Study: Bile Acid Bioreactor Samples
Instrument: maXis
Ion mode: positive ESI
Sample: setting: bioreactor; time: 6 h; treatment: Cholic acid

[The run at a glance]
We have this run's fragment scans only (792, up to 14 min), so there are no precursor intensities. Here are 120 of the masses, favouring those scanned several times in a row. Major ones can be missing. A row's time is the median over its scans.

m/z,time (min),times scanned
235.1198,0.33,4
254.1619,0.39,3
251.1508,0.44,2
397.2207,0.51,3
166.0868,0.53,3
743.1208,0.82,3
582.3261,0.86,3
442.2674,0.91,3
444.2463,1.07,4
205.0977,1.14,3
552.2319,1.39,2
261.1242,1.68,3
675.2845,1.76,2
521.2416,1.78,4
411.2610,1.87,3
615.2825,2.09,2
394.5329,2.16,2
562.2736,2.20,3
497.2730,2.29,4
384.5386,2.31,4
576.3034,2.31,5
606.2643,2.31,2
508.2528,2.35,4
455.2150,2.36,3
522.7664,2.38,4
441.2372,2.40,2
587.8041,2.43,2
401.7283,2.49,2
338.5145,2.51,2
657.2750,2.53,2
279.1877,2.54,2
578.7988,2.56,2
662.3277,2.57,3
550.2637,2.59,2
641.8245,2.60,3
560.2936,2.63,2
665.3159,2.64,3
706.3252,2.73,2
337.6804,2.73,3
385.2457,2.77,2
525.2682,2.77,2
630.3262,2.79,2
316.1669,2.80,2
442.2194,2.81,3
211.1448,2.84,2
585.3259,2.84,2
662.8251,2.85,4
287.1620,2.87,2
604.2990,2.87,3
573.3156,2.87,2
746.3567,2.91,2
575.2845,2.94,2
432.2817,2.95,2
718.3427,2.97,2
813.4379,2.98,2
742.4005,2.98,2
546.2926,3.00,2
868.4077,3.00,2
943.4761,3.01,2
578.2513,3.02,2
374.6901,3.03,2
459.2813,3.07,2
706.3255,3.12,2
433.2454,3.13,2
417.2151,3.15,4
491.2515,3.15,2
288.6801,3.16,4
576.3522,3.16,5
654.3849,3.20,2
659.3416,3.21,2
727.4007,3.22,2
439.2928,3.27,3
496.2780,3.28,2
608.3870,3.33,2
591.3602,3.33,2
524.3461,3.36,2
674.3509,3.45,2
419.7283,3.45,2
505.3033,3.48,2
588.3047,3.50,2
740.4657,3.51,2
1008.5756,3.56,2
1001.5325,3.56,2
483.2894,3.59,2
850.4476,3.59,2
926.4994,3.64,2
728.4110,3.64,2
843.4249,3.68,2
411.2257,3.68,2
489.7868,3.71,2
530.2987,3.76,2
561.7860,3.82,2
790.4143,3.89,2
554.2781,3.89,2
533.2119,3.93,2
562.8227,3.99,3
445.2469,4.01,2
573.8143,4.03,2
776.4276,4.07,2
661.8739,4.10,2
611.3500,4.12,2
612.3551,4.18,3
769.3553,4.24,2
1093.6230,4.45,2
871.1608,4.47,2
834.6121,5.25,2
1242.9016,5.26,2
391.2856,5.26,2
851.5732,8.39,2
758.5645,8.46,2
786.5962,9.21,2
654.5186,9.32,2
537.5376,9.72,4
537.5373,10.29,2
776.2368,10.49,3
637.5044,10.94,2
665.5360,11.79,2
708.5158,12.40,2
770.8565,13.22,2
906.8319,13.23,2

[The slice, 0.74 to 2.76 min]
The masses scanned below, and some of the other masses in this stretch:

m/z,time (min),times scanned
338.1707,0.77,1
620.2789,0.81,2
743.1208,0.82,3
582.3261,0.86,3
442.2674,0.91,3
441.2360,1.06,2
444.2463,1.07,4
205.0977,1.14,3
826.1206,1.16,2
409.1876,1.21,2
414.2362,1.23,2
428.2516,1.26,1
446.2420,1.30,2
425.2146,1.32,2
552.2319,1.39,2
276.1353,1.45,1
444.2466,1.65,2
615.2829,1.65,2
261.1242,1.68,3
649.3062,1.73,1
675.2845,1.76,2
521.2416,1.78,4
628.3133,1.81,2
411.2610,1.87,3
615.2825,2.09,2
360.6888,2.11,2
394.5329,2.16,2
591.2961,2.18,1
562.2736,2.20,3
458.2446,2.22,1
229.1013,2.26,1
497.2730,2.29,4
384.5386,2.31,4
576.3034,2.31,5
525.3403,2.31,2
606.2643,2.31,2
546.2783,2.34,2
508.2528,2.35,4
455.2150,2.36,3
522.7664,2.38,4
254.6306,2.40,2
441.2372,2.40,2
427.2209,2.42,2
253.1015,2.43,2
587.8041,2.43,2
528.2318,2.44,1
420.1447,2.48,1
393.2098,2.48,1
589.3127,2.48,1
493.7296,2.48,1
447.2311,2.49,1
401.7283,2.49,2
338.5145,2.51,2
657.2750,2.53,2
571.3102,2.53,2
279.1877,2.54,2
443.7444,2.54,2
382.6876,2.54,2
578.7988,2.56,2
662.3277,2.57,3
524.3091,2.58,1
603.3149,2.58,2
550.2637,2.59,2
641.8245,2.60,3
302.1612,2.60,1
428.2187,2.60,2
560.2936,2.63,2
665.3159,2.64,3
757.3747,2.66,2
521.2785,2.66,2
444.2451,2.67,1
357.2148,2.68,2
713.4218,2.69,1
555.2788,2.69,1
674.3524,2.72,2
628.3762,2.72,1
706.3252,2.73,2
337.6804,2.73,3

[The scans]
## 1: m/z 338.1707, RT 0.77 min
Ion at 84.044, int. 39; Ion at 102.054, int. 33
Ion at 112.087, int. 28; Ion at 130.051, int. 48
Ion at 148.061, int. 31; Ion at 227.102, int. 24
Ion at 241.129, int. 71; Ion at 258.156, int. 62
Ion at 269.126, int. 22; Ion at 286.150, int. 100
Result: Low-mass fragments fit 148.061 C5H10NO4+, 112.087 C5H10N3+, 84.044 C4H6NO+. Formula: undetermined. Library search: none.

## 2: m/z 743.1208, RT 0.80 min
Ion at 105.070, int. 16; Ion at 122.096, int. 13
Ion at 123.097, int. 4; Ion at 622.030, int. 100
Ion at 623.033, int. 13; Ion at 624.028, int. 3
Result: Low-mass fragments fit 122.096 C8H12N+, 105.070 C8H9+. Formula: undetermined. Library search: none.

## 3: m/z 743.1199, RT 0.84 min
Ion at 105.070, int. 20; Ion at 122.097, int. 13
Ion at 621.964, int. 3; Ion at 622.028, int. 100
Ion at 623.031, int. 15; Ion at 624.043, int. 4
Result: Low-mass fragments fit 122.097 C8H12N+, 105.070 C8H9+. Formula: undetermined. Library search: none.

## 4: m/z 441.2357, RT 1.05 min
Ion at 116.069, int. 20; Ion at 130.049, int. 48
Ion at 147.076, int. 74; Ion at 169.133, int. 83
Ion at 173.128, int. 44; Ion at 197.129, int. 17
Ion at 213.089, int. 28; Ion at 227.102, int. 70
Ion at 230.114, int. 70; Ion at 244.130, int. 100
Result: Ion C20H33N4O7+, likely [M+H]+ of C20H32N4O7; structure open. Estimated probability 0.80.
Peak assignments:
  130.049: C5H8NO3+
  147.076: C5H11N2O3+
  169.133: C9H17N2O+
  173.128: C8H17N2O2+
  197.129: C10H17N2O2+
  213.089: C12H11N3O+•
  230.114: C9H16N3O4+
  244.130: C10H18N3O4+

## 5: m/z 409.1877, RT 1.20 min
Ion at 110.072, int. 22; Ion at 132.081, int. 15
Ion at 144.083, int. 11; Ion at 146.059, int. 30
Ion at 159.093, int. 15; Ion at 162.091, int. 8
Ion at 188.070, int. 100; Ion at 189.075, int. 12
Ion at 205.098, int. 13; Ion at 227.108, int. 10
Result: Best ion formula, uncertain: C22H25N4O4+. This scan alone may not settle the call. Estimated probability 0.65.
Peak assignments:
  110.072: C5H8N3+
  132.081: C9H10N+
  146.059: C7H6N4+•
  162.091: C10H12NO+
  188.070: C11H10NO2+
  227.108: C15H15O2+

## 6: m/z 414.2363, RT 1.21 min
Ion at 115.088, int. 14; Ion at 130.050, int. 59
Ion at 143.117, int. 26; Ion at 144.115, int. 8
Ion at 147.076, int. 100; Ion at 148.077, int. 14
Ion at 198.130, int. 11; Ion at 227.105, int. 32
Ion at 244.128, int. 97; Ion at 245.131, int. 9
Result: Best ion formula, uncertain: C18H32N5O6+. The call may need more than this one scan. Estimated probability 0.64.
Peak assignments:
  115.088: C5H11N2O+
  130.050: C5H8NO3+
  147.076: C5H11N2O3+
  227.105: C13H13N3O+•

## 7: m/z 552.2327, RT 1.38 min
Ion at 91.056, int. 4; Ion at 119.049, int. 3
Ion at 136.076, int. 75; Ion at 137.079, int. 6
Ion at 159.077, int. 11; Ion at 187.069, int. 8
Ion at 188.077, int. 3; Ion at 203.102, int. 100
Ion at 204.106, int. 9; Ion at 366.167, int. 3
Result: Tentatively CC(NC(=O)C(N)CC(=O)O)C(=O)NC(Cc1ccc(O)cc1)C(=O)N1CCCC1C(=O)NC(CO)C(=O)O or a related isomer (C24H33N5O10, [M+H]+). Estimated probability 0.54. Likely class: Polypeptides.
Peak assignments:
  136.076: C8H10NO+
  159.077: C6H11N2O3+
  203.102: C8H15N2O4+

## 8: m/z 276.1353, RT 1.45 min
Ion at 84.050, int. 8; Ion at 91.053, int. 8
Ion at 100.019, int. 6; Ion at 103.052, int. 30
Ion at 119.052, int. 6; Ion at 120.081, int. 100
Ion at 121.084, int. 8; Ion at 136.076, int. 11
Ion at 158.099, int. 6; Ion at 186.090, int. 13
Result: Best ion formula, uncertain: C14H18N3O3+. The call may need more than this one scan. Estimated probability 0.72.
Candidates for C14H17N3O3 [M+H]+, with the chance of each:
  Alanyl-tryptophan, CC(N)C(=O)NC(Cc1c[nH]c2ccccc12)C(=O)O: 0.36
  CNCC(=O)NC(Cc1c[nH]c2ccccc12)C(=O)O: 0.03
  other: 0.61
Peak assignments:
  120.081: C8H10N+
  136.076: C8H10NO+
  186.090: C12H12NO+ loss of C2H6N2O2

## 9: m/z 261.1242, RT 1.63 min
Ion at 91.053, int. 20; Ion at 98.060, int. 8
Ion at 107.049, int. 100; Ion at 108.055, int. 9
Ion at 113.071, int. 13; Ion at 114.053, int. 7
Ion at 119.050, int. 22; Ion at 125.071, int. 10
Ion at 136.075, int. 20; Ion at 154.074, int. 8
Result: [M+H]+ of C14H16N2O3; probably cyclo(tyrosyl-prolyl), O=C1NC(Cc2ccc(O)cc2)C(=O)N2CCCC12 or a near isomer. Estimated probability 0.84. Likely class: Carboxylic acids and derivatives.
Peak assignments:
  91.053: C7H7+
  98.060: C5H8NO+
  107.049: C7H7O+
  113.071: C5H9N2O+
  119.050: C8H7O+
  125.071: C6H9N2O+
  136.075: C8H10NO+

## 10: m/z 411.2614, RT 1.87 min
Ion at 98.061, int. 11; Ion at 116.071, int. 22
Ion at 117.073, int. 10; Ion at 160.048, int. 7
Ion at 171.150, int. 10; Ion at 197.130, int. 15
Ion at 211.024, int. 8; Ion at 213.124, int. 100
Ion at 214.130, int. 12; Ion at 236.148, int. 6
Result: [M+H]+ of C20H34N4O5; probably CC(C)C(N)C(=O)NC(C(=O)N1CCCC1C(=O)N1CCCC1C(=O)O)C(C)C or a near isomer. Estimated probability 0.71.
Peak assignments:
  116.071: C5H10NO2+
  171.150: C9H19N2O+
  213.124: C10H17N2O3+

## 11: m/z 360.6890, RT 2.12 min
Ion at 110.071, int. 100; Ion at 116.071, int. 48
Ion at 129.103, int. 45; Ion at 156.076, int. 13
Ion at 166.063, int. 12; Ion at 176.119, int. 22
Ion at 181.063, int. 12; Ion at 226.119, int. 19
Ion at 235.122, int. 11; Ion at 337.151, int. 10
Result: Low-mass fragments fit 116.071 C5H10NO2+, 110.071 C5H8N3+. Formula: undetermined. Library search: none.

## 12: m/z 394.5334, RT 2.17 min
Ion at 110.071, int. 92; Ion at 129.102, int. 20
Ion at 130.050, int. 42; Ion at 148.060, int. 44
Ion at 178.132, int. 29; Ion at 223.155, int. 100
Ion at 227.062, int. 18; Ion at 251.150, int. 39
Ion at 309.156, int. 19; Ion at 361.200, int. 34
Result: Low-mass fragments fit 130.050 C5H8NO3+, 129.102 C6H13N2O+, 110.071 C5H8N3+. Formula: undetermined. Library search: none.

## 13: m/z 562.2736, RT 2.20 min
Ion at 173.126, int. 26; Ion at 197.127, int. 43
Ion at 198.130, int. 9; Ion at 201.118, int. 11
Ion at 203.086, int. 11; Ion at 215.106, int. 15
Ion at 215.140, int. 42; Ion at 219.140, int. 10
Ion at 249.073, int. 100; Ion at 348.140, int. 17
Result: The ion is C23H40N5O11+. This scan alone may not settle the call.

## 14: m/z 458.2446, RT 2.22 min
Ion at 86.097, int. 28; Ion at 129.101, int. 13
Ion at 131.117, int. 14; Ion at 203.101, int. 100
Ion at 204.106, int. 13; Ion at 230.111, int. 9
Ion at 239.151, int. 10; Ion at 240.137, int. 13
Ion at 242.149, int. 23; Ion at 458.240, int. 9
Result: Low-mass fragments fit 86.097 C5H12N+. Formula: undetermined. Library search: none.

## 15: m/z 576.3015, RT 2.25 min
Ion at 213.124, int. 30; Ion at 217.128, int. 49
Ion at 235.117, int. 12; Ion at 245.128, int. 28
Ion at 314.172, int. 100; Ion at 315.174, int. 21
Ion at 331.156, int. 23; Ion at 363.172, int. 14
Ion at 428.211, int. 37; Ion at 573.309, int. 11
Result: Formula: undetermined. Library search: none.

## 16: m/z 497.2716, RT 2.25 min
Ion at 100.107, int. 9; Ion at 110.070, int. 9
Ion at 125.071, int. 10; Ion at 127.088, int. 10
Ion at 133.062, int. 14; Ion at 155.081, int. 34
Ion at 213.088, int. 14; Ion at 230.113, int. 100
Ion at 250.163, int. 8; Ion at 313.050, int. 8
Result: Low-mass fragments fit 155.081 C7H11N2O2+, 125.071 C6H9N2O+. Formula: undetermined. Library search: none.

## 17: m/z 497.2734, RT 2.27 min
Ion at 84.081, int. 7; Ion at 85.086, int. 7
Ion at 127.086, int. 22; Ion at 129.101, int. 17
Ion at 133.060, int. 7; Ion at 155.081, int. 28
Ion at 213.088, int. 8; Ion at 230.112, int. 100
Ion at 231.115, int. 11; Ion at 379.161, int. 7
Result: Best ion formula, uncertain: C22H37N6O7+. Estimated probability 0.64.
Candidates for C22H36N6O7 [M+H]+, with the chance of each:
  CCC(C)C(NC(=O)C1CCCN1C(=O)CN)C(=O)N1CCCC1C(=O)NC(CC(N)=O)C(=O)O: 0.31
  CCC(C)C(NC(=O)CNC(=O)C1CCCN1)C(=O)N1CCCC1C(=O)NC(CC(N)=O)C(=O)O (in silico): 0.04
  other: 0.65
Peak assignments:
  84.081: C5H10N+
  127.086: C6H11N2O+
  133.060: C4H9N2O3+
  155.081: C7H11N2O2+
  379.161: C17H23N4O6+

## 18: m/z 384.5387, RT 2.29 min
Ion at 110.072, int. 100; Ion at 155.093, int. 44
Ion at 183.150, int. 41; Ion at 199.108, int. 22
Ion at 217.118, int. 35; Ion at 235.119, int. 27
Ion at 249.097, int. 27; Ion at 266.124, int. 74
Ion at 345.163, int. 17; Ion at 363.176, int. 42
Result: Low-mass fragments fit 110.072 C5H8N3+. Formula: undetermined. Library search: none.

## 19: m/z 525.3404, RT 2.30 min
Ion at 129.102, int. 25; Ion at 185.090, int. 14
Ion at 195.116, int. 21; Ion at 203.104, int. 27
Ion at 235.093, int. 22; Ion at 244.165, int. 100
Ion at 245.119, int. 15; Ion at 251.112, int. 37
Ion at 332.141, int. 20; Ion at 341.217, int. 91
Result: Best ion formula, uncertain: C25H45N6O6+. The call may need more than this one scan. Estimated probability 0.52.
Peak assignments:
  129.102: C6H13N2O+
  185.090: C6H11N5O2+•
  195.116: C15H15+
  203.104: C9H11N6+
  235.093: C9H11N6O2+
  244.165: C11H22N3O3+
  245.119: C18H15N+•
  341.217: C16H29N4O4+

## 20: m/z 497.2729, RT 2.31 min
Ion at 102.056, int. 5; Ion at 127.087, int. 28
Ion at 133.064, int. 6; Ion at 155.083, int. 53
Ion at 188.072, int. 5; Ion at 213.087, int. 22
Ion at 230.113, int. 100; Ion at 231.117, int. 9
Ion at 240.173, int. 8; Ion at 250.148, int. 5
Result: Tentatively CCC(C)C(NC(=O)C1CCCN1C(=O)CN)C(=O)N1CCCC1C(=O)NC(CC(N)=O)C(=O)O or a related isomer (C22H36N6O7, [M+H]+). Estimated probability 0.52. Likely class: Polypeptides.
Peak assignments:
  102.056: C4H8NO2+
  127.087: C6H11N2O+
  230.113: C9H16N3O4+

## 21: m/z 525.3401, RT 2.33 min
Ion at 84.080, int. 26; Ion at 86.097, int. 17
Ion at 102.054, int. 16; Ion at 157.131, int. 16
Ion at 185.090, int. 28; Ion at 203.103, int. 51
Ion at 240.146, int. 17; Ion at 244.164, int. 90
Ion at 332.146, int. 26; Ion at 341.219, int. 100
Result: Low-mass fragments fit 86.097 C5H12N+, 84.080 C5H10N+. Formula: undetermined. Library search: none.

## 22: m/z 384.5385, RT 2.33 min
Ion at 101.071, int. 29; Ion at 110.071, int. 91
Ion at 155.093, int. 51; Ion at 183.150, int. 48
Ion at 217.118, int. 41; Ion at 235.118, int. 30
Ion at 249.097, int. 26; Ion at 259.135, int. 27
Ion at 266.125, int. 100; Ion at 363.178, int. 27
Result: Low-mass fragments fit 155.093 C6H11N4O+, 110.071 C5H8N3+, 101.071 C4H9N2O+. Formula: undetermined. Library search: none.

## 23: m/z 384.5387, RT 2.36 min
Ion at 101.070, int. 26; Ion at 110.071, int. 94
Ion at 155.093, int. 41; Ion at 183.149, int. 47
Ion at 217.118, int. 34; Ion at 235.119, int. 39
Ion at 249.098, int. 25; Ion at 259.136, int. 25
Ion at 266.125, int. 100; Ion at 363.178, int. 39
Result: Low-mass fragments fit 155.093 C6H11N4O+, 110.071 C5H8N3+. Formula: undetermined. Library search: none.

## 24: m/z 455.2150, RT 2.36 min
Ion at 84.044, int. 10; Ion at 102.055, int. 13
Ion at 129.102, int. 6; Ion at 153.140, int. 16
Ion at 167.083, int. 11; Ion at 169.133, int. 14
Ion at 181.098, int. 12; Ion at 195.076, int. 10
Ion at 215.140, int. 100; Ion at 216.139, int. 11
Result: Ion C20H31N4O8+, likely [M+H]+ of C20H30N4O8; structure open. Estimated probability 0.88.
Candidates for C20H30N4O8 [M+H]+, with the chance of each:
  CC(C)C(NC(=O)C1CCCN1C(=O)C(CCC(=O)O)NC(=O)C1CCC(=O)N1)C(=O)O (in silico): 0.16
  other: 0.84
Peak assignments:
  84.044: C4H6NO+
  102.055: C4H8NO2+
  129.102: C6H13N2O+
  169.133: C9H17N2O+
  195.076: C9H11N2O3+
  215.140: C10H19N2O3+

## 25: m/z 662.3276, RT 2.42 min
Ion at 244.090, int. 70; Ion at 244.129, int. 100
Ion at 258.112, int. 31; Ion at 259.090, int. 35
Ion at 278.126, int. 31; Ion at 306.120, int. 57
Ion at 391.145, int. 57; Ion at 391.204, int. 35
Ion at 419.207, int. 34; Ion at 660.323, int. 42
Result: Best ion formula, uncertain: C29H44N9O9+. This scan alone may not settle the call. Estimated probability 0.69.
Candidates for C29H43N9O9 [M+H]+, with the chance of each:
  CC(C)CC(NC(=O)CNC(=O)C(Cc1cnc[nH]1)NC(=O)C1CCC(=O)N1)C(=O)N1CCCC1C(=O)NC(CCC(N)=O)C(=O)O (in silico): 0.07
  CCC(C)C(NC(=O)CNC(=O)C(Cc1cnc[nH]1)NC(=O)C1CCC(=O)N1)C(=O)N1CCCC1C(=O)NC(CCC(N)=O)C(=O)O (in silico): 0.06
  other: 0.87
Peak assignments:
  258.112: C15H16NO3+
  278.126: C14H18N2O4+•
  391.204: C13H27N8O6+

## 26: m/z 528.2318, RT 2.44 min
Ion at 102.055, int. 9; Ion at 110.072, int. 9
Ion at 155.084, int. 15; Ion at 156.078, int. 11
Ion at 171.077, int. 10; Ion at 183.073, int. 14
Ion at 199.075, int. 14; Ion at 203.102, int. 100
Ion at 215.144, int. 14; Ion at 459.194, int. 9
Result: Best ion formula, uncertain: C22H34N5O10+. This scan alone may not settle the call. Estimated probability 0.72.
Peak assignments:
  102.055: C4H8NO2+
  171.077: C7H11N2O3+
  199.075: C13H11O2+
  203.102: C8H15N2O4+
  215.144: C15H19O+

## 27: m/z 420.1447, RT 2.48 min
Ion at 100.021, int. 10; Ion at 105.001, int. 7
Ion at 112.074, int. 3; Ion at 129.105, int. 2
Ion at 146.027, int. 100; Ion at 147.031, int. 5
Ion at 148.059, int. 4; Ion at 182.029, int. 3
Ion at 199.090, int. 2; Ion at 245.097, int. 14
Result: Ion C16H26N3O8S+, likely [M+H]+ of C16H25N3O8S; structure open. Estimated probability 0.79.
Peak assignments:
  100.021: C4H6NS+
  105.001: C3H5O2S+
  146.027: C5H8NO2S+

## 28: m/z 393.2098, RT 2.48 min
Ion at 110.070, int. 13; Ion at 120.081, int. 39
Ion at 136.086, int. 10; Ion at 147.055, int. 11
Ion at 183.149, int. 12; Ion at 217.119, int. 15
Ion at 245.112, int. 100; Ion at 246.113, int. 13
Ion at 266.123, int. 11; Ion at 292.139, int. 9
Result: Low-mass fragments fit 147.055 C8H7N2O+, 120.081 C8H10N+. Formula: undetermined. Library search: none.

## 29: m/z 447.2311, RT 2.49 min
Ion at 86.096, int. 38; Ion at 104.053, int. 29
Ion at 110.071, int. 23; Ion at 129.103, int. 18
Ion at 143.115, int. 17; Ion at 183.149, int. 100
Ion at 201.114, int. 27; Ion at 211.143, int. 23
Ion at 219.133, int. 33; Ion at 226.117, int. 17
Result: Low-mass fragments fit 110.071 C5H8N3+, 86.096 C5H12N+. Formula: undetermined. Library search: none.

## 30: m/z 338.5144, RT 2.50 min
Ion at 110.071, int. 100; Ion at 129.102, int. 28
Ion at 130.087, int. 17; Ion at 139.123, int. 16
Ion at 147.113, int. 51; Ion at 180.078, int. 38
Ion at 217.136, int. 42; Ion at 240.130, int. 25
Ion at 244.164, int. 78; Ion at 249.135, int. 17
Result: Low-mass fragments fit 129.102 C6H13N2O+, 110.071 C5H8N3+. Formula: undetermined. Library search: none.

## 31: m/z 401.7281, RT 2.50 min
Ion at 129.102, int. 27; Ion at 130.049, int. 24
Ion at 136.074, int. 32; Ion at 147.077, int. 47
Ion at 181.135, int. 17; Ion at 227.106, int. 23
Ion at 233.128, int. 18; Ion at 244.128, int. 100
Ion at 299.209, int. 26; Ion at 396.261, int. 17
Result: Low-mass fragments fit 147.077 C5H11N2O3+, 129.102 C6H13N2O+. Formula: undetermined. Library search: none.

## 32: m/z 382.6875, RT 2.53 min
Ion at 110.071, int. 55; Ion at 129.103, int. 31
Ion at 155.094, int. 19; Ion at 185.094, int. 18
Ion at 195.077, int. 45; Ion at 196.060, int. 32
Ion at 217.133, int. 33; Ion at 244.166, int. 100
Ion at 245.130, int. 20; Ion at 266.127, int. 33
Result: Low-mass fragments fit 129.103 C6H13N2O+, 110.071 C5H8N3+. Formula: undetermined. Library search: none.

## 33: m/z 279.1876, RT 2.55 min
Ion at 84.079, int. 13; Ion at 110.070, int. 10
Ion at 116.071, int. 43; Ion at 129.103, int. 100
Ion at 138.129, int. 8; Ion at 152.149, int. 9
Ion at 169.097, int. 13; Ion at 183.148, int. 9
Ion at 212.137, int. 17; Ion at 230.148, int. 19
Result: Formula: undetermined. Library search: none.

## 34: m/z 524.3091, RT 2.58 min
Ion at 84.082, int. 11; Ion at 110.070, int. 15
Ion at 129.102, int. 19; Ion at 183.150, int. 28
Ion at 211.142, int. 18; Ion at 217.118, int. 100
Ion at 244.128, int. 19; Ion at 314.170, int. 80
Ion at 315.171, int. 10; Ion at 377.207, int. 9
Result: Best ion formula, uncertain: C25H42N5O7+. The call may need more than this one scan.

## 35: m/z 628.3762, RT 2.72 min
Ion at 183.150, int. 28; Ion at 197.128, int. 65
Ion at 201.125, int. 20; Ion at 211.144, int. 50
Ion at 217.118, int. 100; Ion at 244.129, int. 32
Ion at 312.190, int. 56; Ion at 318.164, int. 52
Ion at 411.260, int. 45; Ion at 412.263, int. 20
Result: Formula: undetermined. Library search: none.

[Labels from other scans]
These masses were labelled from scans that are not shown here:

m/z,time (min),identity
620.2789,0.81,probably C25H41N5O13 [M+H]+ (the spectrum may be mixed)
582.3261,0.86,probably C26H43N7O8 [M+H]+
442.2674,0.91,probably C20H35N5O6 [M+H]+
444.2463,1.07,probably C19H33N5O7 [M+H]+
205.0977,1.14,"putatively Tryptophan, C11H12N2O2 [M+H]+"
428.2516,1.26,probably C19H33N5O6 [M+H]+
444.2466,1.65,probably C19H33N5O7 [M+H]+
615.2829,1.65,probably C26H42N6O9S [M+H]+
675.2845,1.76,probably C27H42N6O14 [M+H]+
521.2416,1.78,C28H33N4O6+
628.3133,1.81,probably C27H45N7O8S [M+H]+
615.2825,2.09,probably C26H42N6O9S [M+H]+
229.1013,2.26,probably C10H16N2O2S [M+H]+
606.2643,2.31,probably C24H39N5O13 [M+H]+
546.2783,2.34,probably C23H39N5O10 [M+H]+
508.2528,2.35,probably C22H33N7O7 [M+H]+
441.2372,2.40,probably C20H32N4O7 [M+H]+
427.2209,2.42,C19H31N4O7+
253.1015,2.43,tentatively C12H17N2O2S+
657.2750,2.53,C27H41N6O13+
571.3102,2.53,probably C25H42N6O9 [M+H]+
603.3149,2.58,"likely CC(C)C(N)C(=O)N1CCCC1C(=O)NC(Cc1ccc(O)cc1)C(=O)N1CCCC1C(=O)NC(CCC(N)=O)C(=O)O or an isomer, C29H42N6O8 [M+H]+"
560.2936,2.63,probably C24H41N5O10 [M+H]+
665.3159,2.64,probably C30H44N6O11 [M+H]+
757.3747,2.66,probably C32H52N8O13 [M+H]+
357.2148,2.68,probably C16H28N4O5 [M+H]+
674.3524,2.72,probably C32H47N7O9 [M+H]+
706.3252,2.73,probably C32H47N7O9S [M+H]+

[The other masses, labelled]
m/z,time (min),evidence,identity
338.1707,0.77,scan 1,unlabelled
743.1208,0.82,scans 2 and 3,unlabelled
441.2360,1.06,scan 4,probably C20H32N4O7 [M+H]+
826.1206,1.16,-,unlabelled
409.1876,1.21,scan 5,tentatively C22H25N4O4+
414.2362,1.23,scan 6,tentatively C18H32N5O6+
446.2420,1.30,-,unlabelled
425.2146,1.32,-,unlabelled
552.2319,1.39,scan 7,"tentatively CC(NC(=O)C(N)CC(=O)O)C(=O)NC(Cc1ccc(O)cc1)C(=O)N1CCCC1C(=O)NC(CO)C(=O)O or an isomer, C24H33N5O10 [M+H]+"
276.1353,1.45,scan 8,tentatively C14H18N3O3+
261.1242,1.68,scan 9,"likely cyclo(tyrosyl-prolyl) or an isomer, C14H16N2O3 [M+H]+"
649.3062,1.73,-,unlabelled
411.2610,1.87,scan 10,"likely CC(C)C(N)C(=O)NC(C(=O)N1CCCC1C(=O)N1CCCC1C(=O)O)C(C)C or an isomer, C20H34N4O5 [M+H]+"
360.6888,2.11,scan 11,unlabelled
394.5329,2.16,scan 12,unlabelled
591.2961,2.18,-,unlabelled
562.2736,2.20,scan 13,probably C23H40N5O11+
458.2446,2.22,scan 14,unlabelled
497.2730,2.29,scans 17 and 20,"tentatively CCC(C)C(NC(=O)C1CCCN1C(=O)CN)C(=O)N1CCCC1C(=O)NC(CC(N)=O)C(=O)O or an isomer, C22H36N6O7 [M+H]+"
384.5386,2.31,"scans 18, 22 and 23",unlabelled
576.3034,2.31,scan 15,unlabelled
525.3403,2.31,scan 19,tentatively C25H45N6O6+
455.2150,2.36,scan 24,probably C20H30N4O8 [M+H]+
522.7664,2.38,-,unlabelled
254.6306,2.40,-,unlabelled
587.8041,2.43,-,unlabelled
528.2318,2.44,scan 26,tentatively C22H34N5O10+
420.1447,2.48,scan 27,probably C16H25N3O8S [M+H]+
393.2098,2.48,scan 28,unlabelled
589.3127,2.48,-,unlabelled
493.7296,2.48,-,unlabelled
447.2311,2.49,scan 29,unlabelled
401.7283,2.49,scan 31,unlabelled
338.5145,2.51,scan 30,unlabelled
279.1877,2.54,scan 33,unlabelled
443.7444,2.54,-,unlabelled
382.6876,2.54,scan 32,unlabelled
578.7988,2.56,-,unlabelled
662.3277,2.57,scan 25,tentatively C29H44N9O9+
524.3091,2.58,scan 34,tentatively C25H42N5O7+
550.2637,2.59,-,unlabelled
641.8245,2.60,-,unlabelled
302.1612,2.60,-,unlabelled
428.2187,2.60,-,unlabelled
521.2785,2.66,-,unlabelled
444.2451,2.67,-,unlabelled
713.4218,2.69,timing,probably [2M+H]+ of the molecule that gives 357.2148 (C16H28N4O5)
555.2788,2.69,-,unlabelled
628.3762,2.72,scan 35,unlabelled
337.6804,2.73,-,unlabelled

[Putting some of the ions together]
- At 2.68 min, 2 masses probably come from one molecule, C16H28N4O5: 357.2148 [M+H]+ and 713.4218 [2M+H]+.